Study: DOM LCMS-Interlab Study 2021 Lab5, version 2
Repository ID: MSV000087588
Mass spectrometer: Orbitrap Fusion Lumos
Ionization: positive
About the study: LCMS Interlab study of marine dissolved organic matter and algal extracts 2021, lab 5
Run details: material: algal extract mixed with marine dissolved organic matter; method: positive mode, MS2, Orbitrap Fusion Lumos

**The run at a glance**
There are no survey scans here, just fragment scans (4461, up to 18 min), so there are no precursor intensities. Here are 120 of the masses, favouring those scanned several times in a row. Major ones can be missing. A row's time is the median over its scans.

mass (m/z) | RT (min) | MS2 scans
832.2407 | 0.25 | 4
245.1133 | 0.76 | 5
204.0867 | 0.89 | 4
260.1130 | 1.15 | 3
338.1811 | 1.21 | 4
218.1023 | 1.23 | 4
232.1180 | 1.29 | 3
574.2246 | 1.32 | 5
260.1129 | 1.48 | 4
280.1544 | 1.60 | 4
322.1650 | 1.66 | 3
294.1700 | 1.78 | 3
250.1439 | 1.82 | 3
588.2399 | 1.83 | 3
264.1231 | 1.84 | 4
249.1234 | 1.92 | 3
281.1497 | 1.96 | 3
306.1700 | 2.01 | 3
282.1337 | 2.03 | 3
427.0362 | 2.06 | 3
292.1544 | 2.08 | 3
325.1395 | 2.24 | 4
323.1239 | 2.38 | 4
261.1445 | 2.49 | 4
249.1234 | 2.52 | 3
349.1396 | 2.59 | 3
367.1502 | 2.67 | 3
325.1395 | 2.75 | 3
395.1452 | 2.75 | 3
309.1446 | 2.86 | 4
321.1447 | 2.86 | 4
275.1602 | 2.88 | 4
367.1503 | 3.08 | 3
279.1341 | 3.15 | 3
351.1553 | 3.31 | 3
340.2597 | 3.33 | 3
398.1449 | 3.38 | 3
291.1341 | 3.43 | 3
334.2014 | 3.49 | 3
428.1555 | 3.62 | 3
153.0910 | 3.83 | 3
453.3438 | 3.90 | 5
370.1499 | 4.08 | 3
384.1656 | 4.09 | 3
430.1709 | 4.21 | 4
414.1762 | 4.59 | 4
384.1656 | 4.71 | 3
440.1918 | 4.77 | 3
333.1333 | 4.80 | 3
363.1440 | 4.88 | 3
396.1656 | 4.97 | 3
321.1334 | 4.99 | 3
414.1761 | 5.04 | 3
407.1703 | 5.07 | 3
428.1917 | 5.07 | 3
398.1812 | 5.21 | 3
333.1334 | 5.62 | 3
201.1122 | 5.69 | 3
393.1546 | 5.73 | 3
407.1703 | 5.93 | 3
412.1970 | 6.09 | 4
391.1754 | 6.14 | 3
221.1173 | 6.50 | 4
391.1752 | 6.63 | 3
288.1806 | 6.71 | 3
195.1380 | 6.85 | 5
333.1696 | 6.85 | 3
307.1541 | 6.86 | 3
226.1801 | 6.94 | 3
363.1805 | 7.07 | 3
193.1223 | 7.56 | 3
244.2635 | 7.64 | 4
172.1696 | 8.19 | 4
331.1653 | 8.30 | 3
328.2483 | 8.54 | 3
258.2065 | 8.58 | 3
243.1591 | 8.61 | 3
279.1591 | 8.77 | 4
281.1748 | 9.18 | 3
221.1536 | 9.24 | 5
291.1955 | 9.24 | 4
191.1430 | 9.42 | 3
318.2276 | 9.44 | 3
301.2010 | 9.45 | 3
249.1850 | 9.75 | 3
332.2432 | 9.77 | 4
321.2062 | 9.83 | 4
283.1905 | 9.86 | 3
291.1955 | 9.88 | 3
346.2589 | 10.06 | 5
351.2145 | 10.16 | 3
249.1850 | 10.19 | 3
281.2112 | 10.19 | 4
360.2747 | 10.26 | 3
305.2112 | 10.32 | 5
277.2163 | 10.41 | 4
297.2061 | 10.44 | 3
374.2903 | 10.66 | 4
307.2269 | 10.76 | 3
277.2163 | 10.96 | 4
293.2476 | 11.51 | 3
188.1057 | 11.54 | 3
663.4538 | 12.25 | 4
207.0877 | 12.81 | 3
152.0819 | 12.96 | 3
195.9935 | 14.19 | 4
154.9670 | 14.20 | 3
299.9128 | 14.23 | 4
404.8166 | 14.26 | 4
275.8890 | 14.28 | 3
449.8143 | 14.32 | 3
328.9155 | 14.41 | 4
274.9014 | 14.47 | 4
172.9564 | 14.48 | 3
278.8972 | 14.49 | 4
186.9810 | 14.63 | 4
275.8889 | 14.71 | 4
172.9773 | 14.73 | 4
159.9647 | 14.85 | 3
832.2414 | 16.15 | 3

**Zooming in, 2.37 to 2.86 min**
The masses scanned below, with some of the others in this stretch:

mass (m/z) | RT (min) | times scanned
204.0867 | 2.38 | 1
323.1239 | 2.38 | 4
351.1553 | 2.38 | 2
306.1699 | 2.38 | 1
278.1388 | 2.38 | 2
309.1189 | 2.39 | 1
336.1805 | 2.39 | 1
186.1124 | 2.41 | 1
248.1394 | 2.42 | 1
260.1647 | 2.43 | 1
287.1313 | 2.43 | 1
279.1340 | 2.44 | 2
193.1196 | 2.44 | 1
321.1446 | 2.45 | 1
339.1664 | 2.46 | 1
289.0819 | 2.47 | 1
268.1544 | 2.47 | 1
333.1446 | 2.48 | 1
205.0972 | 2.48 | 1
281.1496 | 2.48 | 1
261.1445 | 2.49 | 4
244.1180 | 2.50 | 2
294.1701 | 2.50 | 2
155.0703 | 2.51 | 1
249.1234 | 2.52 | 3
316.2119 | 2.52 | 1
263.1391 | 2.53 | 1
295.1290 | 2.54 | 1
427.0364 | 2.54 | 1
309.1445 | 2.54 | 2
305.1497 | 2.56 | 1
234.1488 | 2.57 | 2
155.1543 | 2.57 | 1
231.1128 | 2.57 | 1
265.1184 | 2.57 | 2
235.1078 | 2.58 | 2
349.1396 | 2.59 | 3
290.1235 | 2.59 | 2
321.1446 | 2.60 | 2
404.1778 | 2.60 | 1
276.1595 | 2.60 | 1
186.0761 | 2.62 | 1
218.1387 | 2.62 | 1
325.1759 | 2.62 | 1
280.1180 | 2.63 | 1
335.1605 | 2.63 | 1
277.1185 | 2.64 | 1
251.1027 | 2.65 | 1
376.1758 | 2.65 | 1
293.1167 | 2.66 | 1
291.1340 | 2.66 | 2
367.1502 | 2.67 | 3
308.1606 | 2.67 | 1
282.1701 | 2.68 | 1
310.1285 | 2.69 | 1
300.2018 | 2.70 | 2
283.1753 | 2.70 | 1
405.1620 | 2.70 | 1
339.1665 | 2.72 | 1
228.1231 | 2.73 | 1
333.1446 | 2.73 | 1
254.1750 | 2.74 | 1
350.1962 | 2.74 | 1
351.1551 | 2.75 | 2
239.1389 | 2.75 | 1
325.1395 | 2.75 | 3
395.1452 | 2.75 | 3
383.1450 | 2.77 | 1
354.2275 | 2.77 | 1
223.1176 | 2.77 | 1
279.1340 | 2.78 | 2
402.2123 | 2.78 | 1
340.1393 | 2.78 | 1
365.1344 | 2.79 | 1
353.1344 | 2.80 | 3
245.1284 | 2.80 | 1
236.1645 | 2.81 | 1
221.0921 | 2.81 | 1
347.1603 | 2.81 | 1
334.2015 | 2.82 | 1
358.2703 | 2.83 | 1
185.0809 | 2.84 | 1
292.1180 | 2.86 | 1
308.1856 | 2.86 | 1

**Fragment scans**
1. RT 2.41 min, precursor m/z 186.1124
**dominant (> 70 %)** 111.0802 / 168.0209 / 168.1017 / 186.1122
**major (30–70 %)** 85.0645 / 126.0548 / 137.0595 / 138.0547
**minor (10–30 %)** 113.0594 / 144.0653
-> The ion is C9H16NO3+.
Peaks:
  85.0645 C5H9O+
  111.0802 C7H11O+ (C2H5NO2 lost)
  113.0594 C6H9O2+ (C3H7NO lost)
  126.0548 C6H8NO2+ (C3H8O lost)
  137.0595 C8H9O2+
  138.0547 C7H8NO2+
  144.0653 C6H10NO3+ (C3H6 lost)
  168.1017 C9H14NO2+ (H2O lost)
  186.1122 C9H16NO3+ (precursor)

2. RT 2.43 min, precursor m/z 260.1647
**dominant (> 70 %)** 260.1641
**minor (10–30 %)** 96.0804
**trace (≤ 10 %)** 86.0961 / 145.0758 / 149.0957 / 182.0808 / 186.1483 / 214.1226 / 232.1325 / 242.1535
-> The ion is C16H22NO2+.
Peaks:
  86.0961 C5H12N+
  96.0804 C6H10N+
  149.0957 C10H13O+
  214.1226 C14H16NO+ (C2H6O lost)
  232.1325 C14H18NO2+ (C2H4 lost)
  242.1535 C16H20NO+ (H2O lost)
  260.1641 C16H22NO2+ (precursor)

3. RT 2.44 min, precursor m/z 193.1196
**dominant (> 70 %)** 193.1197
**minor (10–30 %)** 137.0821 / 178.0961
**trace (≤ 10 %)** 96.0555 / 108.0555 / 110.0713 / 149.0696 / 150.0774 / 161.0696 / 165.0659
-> C8H13N6+; most likely C8H12N6 as [M+H]+. No structure assigned.
Peaks:
  96.0555 C4H6N3+ (C4H7N3 lost)
  108.0555 C5H6N3+ (C3H7N3 lost)
  110.0713 C5H8N3+ (C3H5N3 lost)
  137.0821 C6H9N4+ (C2H4N2 lost)
  149.0696 C6H7N5+•
  150.0774 C6H8N5+ (C2H5N lost)
  178.0961 C7H10N6+•
  193.1197 C8H13N6+ (precursor)

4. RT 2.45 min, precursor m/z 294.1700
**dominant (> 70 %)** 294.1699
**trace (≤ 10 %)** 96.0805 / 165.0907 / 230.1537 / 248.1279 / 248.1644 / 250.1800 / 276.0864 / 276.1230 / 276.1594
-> The ion is C16H24NO4+.
Peaks:
  96.0805 C6H10N+
  165.0907 C10H13O2+
  230.1537 C15H20NO+ (CH2O2 + H2O lost)
  248.1279 C14H18NO3+ (C2H6O lost)
  248.1644 C15H22NO2+ (CH2O2 lost)
  250.1800 C15H24NO2+ (CO2 lost)
  276.1594 C16H22NO3+ (H2O lost)
  294.1699 C16H24NO4+ (precursor)

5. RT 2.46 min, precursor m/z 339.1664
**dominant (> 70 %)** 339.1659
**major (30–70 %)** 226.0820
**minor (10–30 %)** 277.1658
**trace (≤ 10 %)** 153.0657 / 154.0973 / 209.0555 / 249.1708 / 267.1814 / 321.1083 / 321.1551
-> Tentative composition C15H23N4O5+.
Peaks:
  153.0657 C7H9N2O2+
  154.0973 C7H12N3O+
  209.0555 C9H9N2O4+
  226.0820 C9H12N3O4+
  249.1708 C13H21N4O+ (C2H2O4 lost)
  267.1814 C13H23N4O2+ (C2O3 lost)
  277.1658 C14H21N4O2+ (CH2O3 lost)
  321.1551 C15H21N4O4+ (H2O lost)
  339.1659 C15H23N4O5+ (precursor)

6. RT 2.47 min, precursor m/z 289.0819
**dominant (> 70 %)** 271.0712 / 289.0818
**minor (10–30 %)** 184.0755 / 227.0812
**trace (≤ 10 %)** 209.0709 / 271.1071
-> Tentative composition C14H13N2O5+. Possibly formed in the source.
Peaks:
  184.0755 C12H10NO+
  227.0812 C13H11N2O2+ (CH2O3 lost)
  271.0712 C14H11N2O4+ (H2O lost)
  289.0818 C14H13N2O5+ (precursor)

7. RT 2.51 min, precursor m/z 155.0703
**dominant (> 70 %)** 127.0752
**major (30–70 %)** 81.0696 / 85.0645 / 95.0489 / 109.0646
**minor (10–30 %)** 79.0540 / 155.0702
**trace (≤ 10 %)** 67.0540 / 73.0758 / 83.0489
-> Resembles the [M+H]+ spectrum of 4-hydroxyphenylacetic acid (O=C(O)Cc1ccc(O)cc1, m/z 153.0546); the precursor differs by +H2. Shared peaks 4, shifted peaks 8. Formula C8H10O3, [M+H]+. The scaffold is a hypothesis.
Peaks:
  79.0540 C6H7+ (C2H4O3 lost)
  81.0696 C6H9+ (C2H2O3 lost)
  83.0489 C5H7O+ (C3H4O2 lost)
  85.0645 C5H9O+ (C3H2O2 lost)
  95.0489 C6H7O+ (C2H4O2 lost)
  109.0646 C7H9O+ (CH2O2 lost)
  127.0752 C7H11O2+ (CO lost)
  155.0702 C8H11O3+ (precursor)

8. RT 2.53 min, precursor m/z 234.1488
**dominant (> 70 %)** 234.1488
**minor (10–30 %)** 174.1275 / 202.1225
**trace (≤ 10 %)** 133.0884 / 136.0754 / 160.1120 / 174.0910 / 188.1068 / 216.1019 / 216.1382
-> The ion is C14H20NO2+.
Peaks:
  136.0754 C8H10NO+ (C6H10O lost)
  160.1120 C11H14N+ (C3H6O2 lost)
  174.0910 C11H12NO+ (C3H8O lost)
  174.1275 C12H16N+ (C2H4O2 lost)
  188.1068 C12H14NO+ (C2H6O lost)
  202.1225 C13H16NO+ (CH4O lost)
  216.1382 C14H18NO+ (H2O lost)
  234.1488 C14H20NO2+ (precursor)

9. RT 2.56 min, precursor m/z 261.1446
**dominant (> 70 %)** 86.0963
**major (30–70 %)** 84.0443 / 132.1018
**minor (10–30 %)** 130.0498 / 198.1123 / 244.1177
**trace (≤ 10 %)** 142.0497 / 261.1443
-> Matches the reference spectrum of gamma-Glutamylleucine. Formula C11H20N2O5, ion [M+H]+, structure CC(C)CC(NC(=O)CCC(N)C(=O)O)C(=O)O. Stereochemistry is not determined. Class: Organic acids and derivatives > Carboxylic acids and derivatives.
Peaks:
  84.0443 C4H6NO+
  86.0963 C5H12N+
  130.0498 C5H8NO3+
  132.1018 C6H14NO2+
  142.0497 C6H8NO3+
  198.1123 C10H16NO3+ (CH5NO2 lost)
  244.1177 C11H18NO5+ (NH3 lost)
  261.1443 C11H21N2O5+ (precursor)

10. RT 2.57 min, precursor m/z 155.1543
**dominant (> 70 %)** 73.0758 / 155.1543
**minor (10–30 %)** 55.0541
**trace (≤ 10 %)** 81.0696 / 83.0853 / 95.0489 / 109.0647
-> The ion is C9H19N2+. Class: Organonitrogen compounds.
Peaks:
  55.0541 C4H7+
  73.0758 C3H9N2+ (C6H10 lost)
  83.0853 C6H11+ (C3H8N2 lost)
  155.1543 C9H19N2+ (precursor)

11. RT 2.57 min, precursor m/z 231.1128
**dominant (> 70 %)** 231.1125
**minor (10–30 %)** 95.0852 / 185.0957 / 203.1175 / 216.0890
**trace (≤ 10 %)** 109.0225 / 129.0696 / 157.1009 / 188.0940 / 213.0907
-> The ion is C13H15N2O2+.
Peaks:
  95.0852 C7H11+
  129.0696 C10H9+
  157.1009 C12H13+ (CH2N2O2 lost)
  188.0940 C11H12N2O+•
  203.1175 C12H15N2O+ (CO lost)
  216.0890 C12H12N2O2+•
  231.1125 C13H15N2O2+ (precursor)

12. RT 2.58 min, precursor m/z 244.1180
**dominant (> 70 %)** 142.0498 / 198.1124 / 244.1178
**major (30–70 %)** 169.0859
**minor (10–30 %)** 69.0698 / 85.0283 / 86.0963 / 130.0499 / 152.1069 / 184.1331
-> Comes out with scan 9, and together they fit one molecule, C11H20N2O5, as [M+H]+ there and [M+H-NH3]+ here. The ion is then C11H18NO5+.
Peaks:
  69.0698 C5H9+
  85.0283 C4H5O2+
  86.0963 C5H12N+
  130.0499 C5H8NO3+
  142.0498 C6H8NO3+
  152.1069 C9H14NO+ (C2H4O4 lost)
  169.0859 C9H13O3+ (C2H5NO2 lost)
  198.1124 C10H16NO3+ (CH2O2 lost)
  244.1178 C11H18NO5+ (precursor)
Structure candidates for C11H17NO5 [M+H]+, most likely first:
  CC(C)CC(C(=O)O)N1CC(C(=O)O)CC1=O, p=37%
  CCC(C)C(C(=O)O)N1CC(C(=O)O)CC1=O, p=5%
  not listed, p=58%

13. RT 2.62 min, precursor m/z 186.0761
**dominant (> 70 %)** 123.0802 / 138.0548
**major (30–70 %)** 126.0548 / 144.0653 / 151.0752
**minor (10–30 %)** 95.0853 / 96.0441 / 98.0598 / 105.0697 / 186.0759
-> C8H12NO4+; most likely C8H15NO6 as [M+H-2H2O]+. No structure assigned.
Peaks:
  95.0853 C7H11+ (CHNO4 lost)
  96.0441 C5H6NO+ (C3H6O3 lost)
  98.0598 C5H8NO+ (C3H4O3 lost)
  126.0548 C6H8NO2+ (C2H4O2 lost)
  138.0548 C7H8NO2+ (CH4O2 lost)
  144.0653 C6H10NO3+ (C2H2O lost)
  186.0759 C8H12NO4+ (precursor)

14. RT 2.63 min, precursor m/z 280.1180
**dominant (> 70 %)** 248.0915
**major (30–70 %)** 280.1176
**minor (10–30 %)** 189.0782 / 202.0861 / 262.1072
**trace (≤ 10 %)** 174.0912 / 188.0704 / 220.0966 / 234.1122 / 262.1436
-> The ion is C14H18NO5+.
Peaks:
  174.0912 C11H12NO+
  188.0704 C11H10NO2+ (C3H8O3 lost)
  189.0782 C11H11NO2+•
  202.0861 C12H12NO2+ (C2H6O3 lost)
  220.0966 C12H14NO3+ (C2H4O2 lost)
  234.1122 C13H16NO3+ (CH2O2 lost)
  248.0915 C13H14NO4+ (CH4O lost)
  262.1072 C14H16NO4+ (H2O lost)
  280.1176 C14H18NO5+ (precursor)

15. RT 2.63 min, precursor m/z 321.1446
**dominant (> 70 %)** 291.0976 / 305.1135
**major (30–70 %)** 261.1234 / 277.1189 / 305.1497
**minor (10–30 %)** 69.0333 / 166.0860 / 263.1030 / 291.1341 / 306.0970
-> C16H21N2O5+; most likely C16H20N2O5 as [M+H]+. No structure assigned.
Peaks:
  69.0333 C4H5O+
  166.0860 C9H12NO2+
  261.1234 C14H17N2O3+ (C2H4O2 lost)
  263.1030 C13H15N2O4+ (C3H6O lost)
  291.0976 C14H15N2O5+ (C2H6 lost)
  291.1341 C15H19N2O4+ (CH2O lost)
  305.1135 C15H17N2O5+ (CH4 lost)

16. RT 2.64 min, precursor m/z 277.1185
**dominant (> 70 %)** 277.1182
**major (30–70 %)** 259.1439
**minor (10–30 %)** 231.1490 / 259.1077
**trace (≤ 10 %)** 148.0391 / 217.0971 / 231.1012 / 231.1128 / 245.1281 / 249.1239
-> Tentative composition C14H17N2O4+. A better scan would help confirm this.

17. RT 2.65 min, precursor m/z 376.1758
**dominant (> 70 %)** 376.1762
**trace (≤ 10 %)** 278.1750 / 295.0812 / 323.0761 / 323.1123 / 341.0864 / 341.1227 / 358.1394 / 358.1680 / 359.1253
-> No confident formula. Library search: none.

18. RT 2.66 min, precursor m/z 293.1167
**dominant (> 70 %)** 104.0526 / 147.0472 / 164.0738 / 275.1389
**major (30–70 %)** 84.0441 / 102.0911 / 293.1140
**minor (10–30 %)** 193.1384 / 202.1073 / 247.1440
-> C11H21N2O5S+; most likely C11H20N2O5S as [M+H]+. No structure assigned. Class: Carboxylic acids and derivatives.
Peaks:
  84.0441 C4H6NO+
  102.0911 C5H12NO+
  104.0526 C4H10NS+
  147.0472 C6H11O2S+
  164.0738 C6H14NO2S+
  202.1073 C9H16NO4+ (C2H5NOS lost)
  293.1140 C11H21N2O5S+ (precursor)
Structure candidates for C11H20N2O5S [M+H]+, most likely first:
  COC(=O)C(CCSC)NC(=O)CCC(N)C(=O)O (in silico), p=16%
  not listed, p=84%

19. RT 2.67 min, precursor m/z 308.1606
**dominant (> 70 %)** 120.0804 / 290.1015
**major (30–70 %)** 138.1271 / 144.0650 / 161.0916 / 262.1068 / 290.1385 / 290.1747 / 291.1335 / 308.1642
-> Losses from the precursor: NH3 to 291.1335. By mass alone: 161.0916 C6H13N2O3+, 144.0650 C6H10NO3+, 138.1271 C9H16N+, 120.0804 C8H10N+. Commonly read as 120.0804 (phenylalanine immonium), though other structures fit. No confident formula. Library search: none.

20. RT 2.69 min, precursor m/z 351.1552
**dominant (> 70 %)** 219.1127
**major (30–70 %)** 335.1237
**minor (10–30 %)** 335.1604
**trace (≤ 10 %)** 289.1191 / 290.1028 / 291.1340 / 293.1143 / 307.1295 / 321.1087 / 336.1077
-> The ion is C17H23N2O6+. A better scan would help confirm this.
Peaks:
  219.1127 C12H15N2O2+
  290.1028 C15H16NO5+ (C2H7NO lost)
  291.1340 C15H19N2O4+ (C2H4O2 lost)
  335.1237 C16H19N2O6+ (CH4 lost)

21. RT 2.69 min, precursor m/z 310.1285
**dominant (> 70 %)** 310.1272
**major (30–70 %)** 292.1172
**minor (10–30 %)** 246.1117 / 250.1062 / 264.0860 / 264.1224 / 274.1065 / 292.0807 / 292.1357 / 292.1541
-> C15H20NO6+; most likely C15H19NO6 as [M+H]+. No structure assigned.
Peaks:
  246.1117 C14H16NO3+ (CH2O2 + H2O lost)
  250.1062 C13H16NO4+ (C2H4O2 lost)
  264.0860 C13H14NO5+ (C2H6O lost)
  264.1224 C14H18NO4+ (CH2O2 lost)
  274.1065 C15H16NO4+ (2 H2O lost)
  292.1172 C15H18NO5+ (H2O lost)
  310.1272 C15H20NO6+ (precursor)

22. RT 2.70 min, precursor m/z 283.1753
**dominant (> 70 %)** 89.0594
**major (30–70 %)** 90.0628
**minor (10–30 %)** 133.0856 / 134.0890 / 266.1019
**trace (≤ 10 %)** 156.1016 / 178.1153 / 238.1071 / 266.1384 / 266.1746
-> [M+H]+ of C12H26O7; best candidate, uncertain: Hexaethylene glycol, OCCOCCOCCOCCOCCOCCO.
Peaks:
  89.0594 C4H9O2+
  133.0856 C6H13O3+
Structure candidates for C12H26O7 [M+H]+, most likely first:
  Hexaethylene glycol, OCCOCCOCCOCCOCCOCCO, p=57%
  not listed, p=43%

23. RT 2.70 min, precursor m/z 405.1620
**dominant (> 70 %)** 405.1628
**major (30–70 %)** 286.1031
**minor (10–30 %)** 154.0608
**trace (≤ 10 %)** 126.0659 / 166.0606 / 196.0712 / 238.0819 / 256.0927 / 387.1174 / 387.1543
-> Ranked ion formulas (unconfirmed): C15H25N4O9+, score 0.51. Top candidate: [M+H]+ of C15H24N4O9. Under C15H25N4O9+: peaks explained: 286.1031 C11H16N3O6+, 256.0927 C10H14N3O5+, 238.0819 C10H12N3O4+, 196.0712 C8H10N3O3+, 166.0606 C7H8N3O2+, 154.0608 C6H8N3O2+, 126.0659 C5H8N3O+. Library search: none.

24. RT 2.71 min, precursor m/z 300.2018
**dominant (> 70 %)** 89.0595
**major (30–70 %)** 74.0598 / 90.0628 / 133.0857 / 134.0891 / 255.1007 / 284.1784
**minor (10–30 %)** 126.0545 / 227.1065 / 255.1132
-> Appears at about the same time as scan 22, and together they fit one molecule, C12H26O7, as [M+H]+ there and [M+NH4]+ here. The ion is then C12H30NO7+.

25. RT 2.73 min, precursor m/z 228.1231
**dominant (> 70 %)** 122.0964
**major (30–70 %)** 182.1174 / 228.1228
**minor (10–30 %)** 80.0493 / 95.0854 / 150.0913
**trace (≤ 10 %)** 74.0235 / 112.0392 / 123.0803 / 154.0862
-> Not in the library, but it fragments like kainic acid (C=C(C)C1CNC(C(=O)O)C1CC(=O)O) offset by +14.0157 = +CH2. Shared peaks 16, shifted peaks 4. That gives C11H17NO4 ([M+H]+). Treat the relationship as a lead only.
Peaks:
  74.0235 C2H4NO2+
  80.0493 C5H6N+
  95.0854 C7H11+
  112.0392 C5H6NO2+
  122.0964 C8H12N+
  123.0803 C8H11O+
  150.0913 C9H12NO+ (C2H6O3 lost)
  154.0862 C8H12NO2+ (C3H6O2 lost)
  182.1174 C10H16NO2+ (CH2O2 lost)
  228.1228 C11H18NO4+ (precursor)

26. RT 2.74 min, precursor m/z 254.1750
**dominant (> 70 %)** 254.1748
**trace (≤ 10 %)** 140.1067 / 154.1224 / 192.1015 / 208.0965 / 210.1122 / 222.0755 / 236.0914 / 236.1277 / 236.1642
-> C14H24NO3+; most likely C14H23NO3 as [M+H]+. No structure assigned.
Peaks:
  140.1067 C8H14NO+
  154.1224 C9H16NO+
  192.1015 C11H14NO2+
  210.1122 C11H16NO3+ (C3H8 lost)
  236.1642 C14H22NO2+ (H2O lost)
  254.1748 C14H24NO3+ (precursor)

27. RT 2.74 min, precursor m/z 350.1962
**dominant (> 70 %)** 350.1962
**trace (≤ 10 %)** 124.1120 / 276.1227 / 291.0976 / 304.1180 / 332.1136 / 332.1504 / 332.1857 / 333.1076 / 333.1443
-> Losses from the precursor: H2O to 332.1857. By mass alone: 124.1120 C8H14N+. No confident formula. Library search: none.

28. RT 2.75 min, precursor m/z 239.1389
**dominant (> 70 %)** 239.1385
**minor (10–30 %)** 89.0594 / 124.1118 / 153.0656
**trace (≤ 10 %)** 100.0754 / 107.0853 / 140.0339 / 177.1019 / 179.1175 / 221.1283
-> C12H19N2O3+; most likely C12H18N2O3 as [M+H]+. No structure assigned.
Peaks:
  100.0754 C5H10NO+
  107.0853 C8H11+
  124.1118 C8H14N+
  140.0339 C6H6NO3+ (C6H13N lost)
  153.0656 C7H9N2O2+ (C5H10O lost)
  177.1019 C10H13N2O+ (C2H6O2 lost)
  179.1175 C10H15N2O+ (C2H4O2 lost)
  221.1283 C12H17N2O2+ (H2O lost)
  239.1385 C12H19N2O3+ (precursor)

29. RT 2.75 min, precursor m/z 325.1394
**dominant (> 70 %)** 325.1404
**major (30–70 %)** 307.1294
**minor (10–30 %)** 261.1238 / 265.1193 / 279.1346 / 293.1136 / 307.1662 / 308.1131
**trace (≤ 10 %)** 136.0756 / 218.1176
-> C15H21N2O6+; most likely C15H20N2O6 as [M+H]+. No structure assigned.
Peaks:
  136.0756 C8H10NO+
  218.1176 C13H16NO2+
  261.1238 C14H17N2O3+ (CH2O2 + H2O lost)
  293.1136 C14H17N2O5+ (CH4O lost)
  308.1131 C15H18NO6+ (NH3 lost)
  325.1404 C15H21N2O6+ (precursor)

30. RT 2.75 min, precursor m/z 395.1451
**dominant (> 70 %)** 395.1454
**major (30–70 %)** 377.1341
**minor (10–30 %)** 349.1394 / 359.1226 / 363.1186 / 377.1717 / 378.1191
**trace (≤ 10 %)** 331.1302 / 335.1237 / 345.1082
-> Tentative composition C18H23N2O8+.
Peaks:
  335.1237 C16H19N2O6+ (C2H4O2 lost)
  345.1082 C17H17N2O6+
  349.1394 C17H21N2O6+ (CH2O2 lost)
  359.1226 C18H19N2O6+ (2 H2O lost)
  363.1186 C17H19N2O7+ (CH4O lost)
  377.1341 C18H21N2O7+ (H2O lost)
  395.1454 C18H23N2O8+ (precursor)

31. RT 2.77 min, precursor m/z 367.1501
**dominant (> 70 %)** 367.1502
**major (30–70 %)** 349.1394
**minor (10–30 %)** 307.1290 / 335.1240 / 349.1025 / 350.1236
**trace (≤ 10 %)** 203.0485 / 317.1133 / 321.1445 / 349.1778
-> Tentative composition C17H23N2O7+.
Peaks:
  307.1290 C15H19N2O5+ (C2H4O2 lost)
  317.1133 C16H17N2O5+
  321.1445 C16H21N2O5+ (CH2O2 lost)
  335.1240 C16H19N2O6+ (CH4O lost)
  349.1394 C17H21N2O6+ (H2O lost)
  350.1236 C17H20NO7+ (NH3 lost)
  367.1502 C17H23N2O7+ (precursor)

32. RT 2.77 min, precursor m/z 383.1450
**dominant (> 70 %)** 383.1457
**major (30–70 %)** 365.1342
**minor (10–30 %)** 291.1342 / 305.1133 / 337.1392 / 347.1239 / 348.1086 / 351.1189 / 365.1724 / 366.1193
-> C17H23N2O8+; most likely C17H22N2O8 as [M+H]+. No structure assigned. A better scan would help confirm this.
Peaks:
  291.1342 C15H19N2O4+ (C2H4O4 lost)
  305.1133 C15H17N2O5+ (C2H6O3 lost)
  337.1392 C16H21N2O6+ (CH2O2 lost)
  347.1239 C17H19N2O6+ (2 H2O lost)
  351.1189 C16H19N2O7+ (CH4O lost)
  365.1342 C17H21N2O7+ (H2O lost)
  383.1457 C17H23N2O8+ (precursor)

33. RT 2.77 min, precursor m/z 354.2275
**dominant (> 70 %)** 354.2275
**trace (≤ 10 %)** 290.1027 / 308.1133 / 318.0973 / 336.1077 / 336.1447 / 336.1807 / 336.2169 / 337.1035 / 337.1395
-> Losses from the precursor: H2O to 336.2169. No confident formula. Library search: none.

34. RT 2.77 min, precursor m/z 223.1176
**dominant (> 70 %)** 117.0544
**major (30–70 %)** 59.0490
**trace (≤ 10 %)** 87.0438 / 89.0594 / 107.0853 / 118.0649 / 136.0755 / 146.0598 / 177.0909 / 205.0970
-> C9H19O6+; most likely C9H18O6 as [M+H]+. No structure assigned.
Peaks:
  59.0490 C3H7O+
  87.0438 C4H7O2+
  89.0594 C4H9O2+
  107.0853 C8H11+
  117.0544 C5H9O3+

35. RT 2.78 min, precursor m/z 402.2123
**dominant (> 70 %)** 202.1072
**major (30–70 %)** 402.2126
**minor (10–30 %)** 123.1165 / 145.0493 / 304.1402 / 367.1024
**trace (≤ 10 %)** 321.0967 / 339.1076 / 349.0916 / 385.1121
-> By mass alone: 145.0493 C6H9O4+, 123.1165 C9H15+. Ranked ion formulas (unconfirmed): C19H32NO8+, score 0.34. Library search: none.

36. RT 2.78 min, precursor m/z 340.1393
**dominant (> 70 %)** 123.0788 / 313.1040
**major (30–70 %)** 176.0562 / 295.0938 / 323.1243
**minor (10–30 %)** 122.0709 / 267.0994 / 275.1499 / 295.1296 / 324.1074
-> By mass alone: 122.0709 C6H8N3+. No confident formula. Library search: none.

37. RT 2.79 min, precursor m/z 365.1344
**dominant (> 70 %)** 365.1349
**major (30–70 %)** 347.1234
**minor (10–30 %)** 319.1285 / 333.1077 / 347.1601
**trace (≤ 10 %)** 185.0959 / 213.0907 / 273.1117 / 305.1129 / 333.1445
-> Comes out with scan 32, and together they fit one molecule, C17H22N2O8, as [M+H]+ there and [M+H-H2O]+ here. That would make the ion C17H21N2O7+.
Peaks:
  185.0959 C13H13O+
  213.0907 C14H13O2+
  273.1117 C16H17O4+ (CH4N2O3 lost)
  305.1129 C15H17N2O5+ (C2H4O2 lost)
  319.1285 C16H19N2O5+ (CH2O2 lost)
  333.1077 C16H17N2O6+ (CH4O lost)
  347.1234 C17H19N2O6+ (H2O lost)
  365.1349 C17H21N2O7+ (precursor)

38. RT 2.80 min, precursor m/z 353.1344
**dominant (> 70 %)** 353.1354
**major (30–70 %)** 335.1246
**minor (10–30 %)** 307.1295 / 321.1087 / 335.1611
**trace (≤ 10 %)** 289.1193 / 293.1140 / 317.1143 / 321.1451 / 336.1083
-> Tentative composition C16H21N2O7+.

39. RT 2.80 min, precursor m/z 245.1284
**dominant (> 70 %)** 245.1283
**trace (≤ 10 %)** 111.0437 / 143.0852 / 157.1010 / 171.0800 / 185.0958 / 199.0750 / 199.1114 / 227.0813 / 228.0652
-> Tentative composition C14H17N2O2+. Possibly formed in the source.
Peaks:
  111.0437 C6H7O2+
  143.0852 C11H11+
  157.1010 C12H13+ (C2H4N2O2 lost)
  171.0800 C12H11O+ (C2H6N2O lost)
  185.0958 C13H13O+ (CH4N2O lost)
  199.0750 C13H11O2+ (CH6N2 lost)
  245.1283 C14H17N2O2+ (precursor)

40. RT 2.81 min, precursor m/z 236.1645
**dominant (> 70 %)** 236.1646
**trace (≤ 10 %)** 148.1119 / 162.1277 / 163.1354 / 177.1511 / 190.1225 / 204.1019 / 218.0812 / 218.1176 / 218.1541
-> C14H22NO2+; most likely C14H21NO2 as [M+H]+. No structure assigned.
Peaks:
  148.1119 C10H14N+ (C4H8O2 lost)
  162.1277 C11H16N+ (C3H6O2 lost)
  163.1354 C11H17N+•
  177.1511 C12H19N+•
  190.1225 C12H16NO+ (C2H6O lost)
  218.1541 C14H20NO+ (H2O lost)
  236.1646 C14H22NO2+ (precursor)

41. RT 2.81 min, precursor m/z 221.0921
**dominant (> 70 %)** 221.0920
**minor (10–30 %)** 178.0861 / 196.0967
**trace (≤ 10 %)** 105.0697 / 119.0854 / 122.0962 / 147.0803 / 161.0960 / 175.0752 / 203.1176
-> Tentative composition C11H13N2O3+.
Peaks:
  105.0697 C8H9+
  119.0854 C9H11+
  122.0962 C8H12N+ (C3HNO3 lost)
  147.0803 C10H11O+ (CH2N2O2 lost)
  178.0861 C10H12NO2+ (HNCO lost)
  221.0920 C11H13N2O3+ (precursor)

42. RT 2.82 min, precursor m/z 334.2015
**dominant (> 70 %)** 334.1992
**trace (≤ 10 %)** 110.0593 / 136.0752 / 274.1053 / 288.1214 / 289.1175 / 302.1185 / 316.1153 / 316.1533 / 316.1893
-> Tentative composition C19H28NO4+.

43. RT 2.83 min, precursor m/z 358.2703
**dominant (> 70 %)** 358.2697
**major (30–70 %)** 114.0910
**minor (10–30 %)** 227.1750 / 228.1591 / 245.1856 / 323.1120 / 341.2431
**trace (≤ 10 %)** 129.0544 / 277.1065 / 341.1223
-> [M+H]+ of C18H35N3O4; best candidate, uncertain: 6-[6-(6-aminohexanoylamino)hexanoylamino]hexanoic acid, NCCCCCC(=O)NCCCCCC(=O)NCCCCCC(=O)O.
Peaks:
  114.0910 C6H12NO+
  129.0544 C6H9O3+
  227.1750 C12H23N2O2+
  228.1591 C12H22NO3+
  245.1856 C12H25N2O3+
  341.2431 C18H33N2O4+ (NH3 lost)
  358.2697 C18H36N3O4+ (precursor)
Structure candidates for C18H35N3O4 [M+H]+, most likely first:
  6-[6-(6-aminohexanoylamino)hexanoylamino]hexanoic acid, NCCCCCC(=O)NCCCCCC(=O)NCCCCCC(=O)O, p=53%
  not listed, p=47%

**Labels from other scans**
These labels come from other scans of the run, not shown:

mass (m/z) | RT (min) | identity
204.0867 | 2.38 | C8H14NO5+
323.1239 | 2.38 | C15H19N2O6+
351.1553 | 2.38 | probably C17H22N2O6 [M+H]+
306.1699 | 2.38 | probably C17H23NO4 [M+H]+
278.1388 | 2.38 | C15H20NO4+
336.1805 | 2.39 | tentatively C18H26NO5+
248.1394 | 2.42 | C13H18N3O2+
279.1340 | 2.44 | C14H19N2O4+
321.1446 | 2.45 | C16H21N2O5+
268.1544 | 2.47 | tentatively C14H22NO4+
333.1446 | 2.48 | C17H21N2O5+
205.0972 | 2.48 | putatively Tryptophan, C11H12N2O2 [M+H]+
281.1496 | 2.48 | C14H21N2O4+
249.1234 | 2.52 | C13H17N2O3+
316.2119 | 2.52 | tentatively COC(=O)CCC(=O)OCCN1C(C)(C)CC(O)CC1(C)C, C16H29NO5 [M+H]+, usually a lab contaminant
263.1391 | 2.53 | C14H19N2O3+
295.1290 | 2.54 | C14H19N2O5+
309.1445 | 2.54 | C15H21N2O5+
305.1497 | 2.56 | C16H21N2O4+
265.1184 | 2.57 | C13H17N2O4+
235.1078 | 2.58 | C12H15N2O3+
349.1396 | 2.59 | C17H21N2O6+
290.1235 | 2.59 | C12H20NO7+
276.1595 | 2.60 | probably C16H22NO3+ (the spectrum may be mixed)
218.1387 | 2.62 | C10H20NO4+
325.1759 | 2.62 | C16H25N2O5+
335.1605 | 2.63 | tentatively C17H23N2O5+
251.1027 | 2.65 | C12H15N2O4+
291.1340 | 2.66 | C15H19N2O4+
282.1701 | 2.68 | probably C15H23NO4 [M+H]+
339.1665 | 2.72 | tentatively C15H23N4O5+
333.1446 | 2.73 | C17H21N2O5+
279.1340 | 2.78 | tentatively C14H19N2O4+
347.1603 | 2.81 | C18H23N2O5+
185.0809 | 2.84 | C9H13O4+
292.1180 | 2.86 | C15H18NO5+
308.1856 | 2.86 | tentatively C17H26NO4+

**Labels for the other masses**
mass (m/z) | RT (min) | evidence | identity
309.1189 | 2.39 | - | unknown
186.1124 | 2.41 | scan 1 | C9H16NO3+
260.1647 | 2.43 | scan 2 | C16H22NO2+
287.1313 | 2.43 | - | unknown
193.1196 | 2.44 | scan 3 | probably C8H12N6 [M+H]+
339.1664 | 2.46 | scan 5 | tentatively C15H23N4O5+
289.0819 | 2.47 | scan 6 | tentatively C14H13N2O5+
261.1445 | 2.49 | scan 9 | putatively gamma-Glutamylleucine or an isomer, C11H20N2O5 [M+H]+
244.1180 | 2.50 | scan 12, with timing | probably [M+H-NH3]+ of the molecule that gives 261.1445 (putatively gamma-Glutamylleucine or an isomer)
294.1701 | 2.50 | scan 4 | C16H24NO4+
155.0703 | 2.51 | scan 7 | probably C8H10O3 [M+H]+
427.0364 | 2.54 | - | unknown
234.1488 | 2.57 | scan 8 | C14H20NO2+
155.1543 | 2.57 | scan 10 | C9H19N2+
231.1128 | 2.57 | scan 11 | C13H15N2O2+
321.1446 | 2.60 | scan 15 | probably C16H20N2O5 [M+H]+
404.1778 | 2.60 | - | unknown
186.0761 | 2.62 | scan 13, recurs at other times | probably C8H15NO6 [M+H-2H2O]+ (perhaps background, or a peak's tail)
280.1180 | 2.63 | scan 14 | C14H18NO5+
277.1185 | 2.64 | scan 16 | tentatively C14H17N2O4+
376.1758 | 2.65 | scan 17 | unknown
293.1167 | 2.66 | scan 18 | probably C11H20N2O5S [M+H]+
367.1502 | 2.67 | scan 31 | tentatively C17H23N2O7+
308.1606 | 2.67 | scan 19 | unknown
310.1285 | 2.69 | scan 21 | probably C15H19NO6 [M+H]+
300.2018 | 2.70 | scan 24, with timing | probably [M+NH4]+ of the molecule that gives 283.1753 (tentatively Hexaethylene glycol), usually a lab contaminant
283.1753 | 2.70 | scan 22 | tentatively Hexaethylene glycol, C12H26O7 [M+H]+, usually a lab contaminant
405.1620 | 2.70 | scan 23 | unknown
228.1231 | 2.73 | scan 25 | probably C11H17NO4 [M+H]+
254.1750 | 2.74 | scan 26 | probably C14H23NO3 [M+H]+
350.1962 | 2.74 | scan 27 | unknown
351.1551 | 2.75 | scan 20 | probably C17H23N2O6+
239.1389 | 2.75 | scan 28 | probably C12H18N2O3 [M+H]+
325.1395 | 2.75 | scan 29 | probably C15H20N2O6 [M+H]+
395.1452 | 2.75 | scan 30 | tentatively C18H23N2O8+
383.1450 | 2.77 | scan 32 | probably C17H22N2O8 [M+H]+
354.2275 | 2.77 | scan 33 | unknown
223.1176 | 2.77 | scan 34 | probably C9H18O6 [M+H]+
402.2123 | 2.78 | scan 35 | unknown
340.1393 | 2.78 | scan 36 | unknown
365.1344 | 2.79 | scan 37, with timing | probably [M+H-H2O]+ of the molecule that gives 383.1450 (C17H22N2O8)
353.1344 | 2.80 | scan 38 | tentatively C16H21N2O7+
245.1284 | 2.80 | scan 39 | tentatively C14H17N2O2+
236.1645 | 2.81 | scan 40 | probably C14H21NO2 [M+H]+
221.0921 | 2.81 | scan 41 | tentatively C11H13N2O3+
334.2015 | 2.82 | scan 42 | tentatively C19H28NO4+
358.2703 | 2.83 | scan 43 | tentatively 6-[6-(6-aminohexanoylamino)hexanoylamino]hexanoic acid, C18H35N3O4 [M+H]+, usually a lab contaminant

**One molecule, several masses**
- At 2.49 min, 2 masses probably come from one molecule, putatively gamma-Glutamylleucine or an isomer (C11H20N2O5): 261.1445 [M+H]+ and 244.1180 [M+H-NH3]+.
- At 2.70 min, 2 masses probably come from one molecule, tentatively Hexaethylene glycol (C12H26O7), usually a lab contaminant: 283.1753 [M+H]+ and 300.2018 [M+NH4]+.
- At 2.77 min, 2 masses probably come from one molecule, C17H22N2O8: 383.1450 [M+H]+ and 365.1344 [M+H-H2O]+.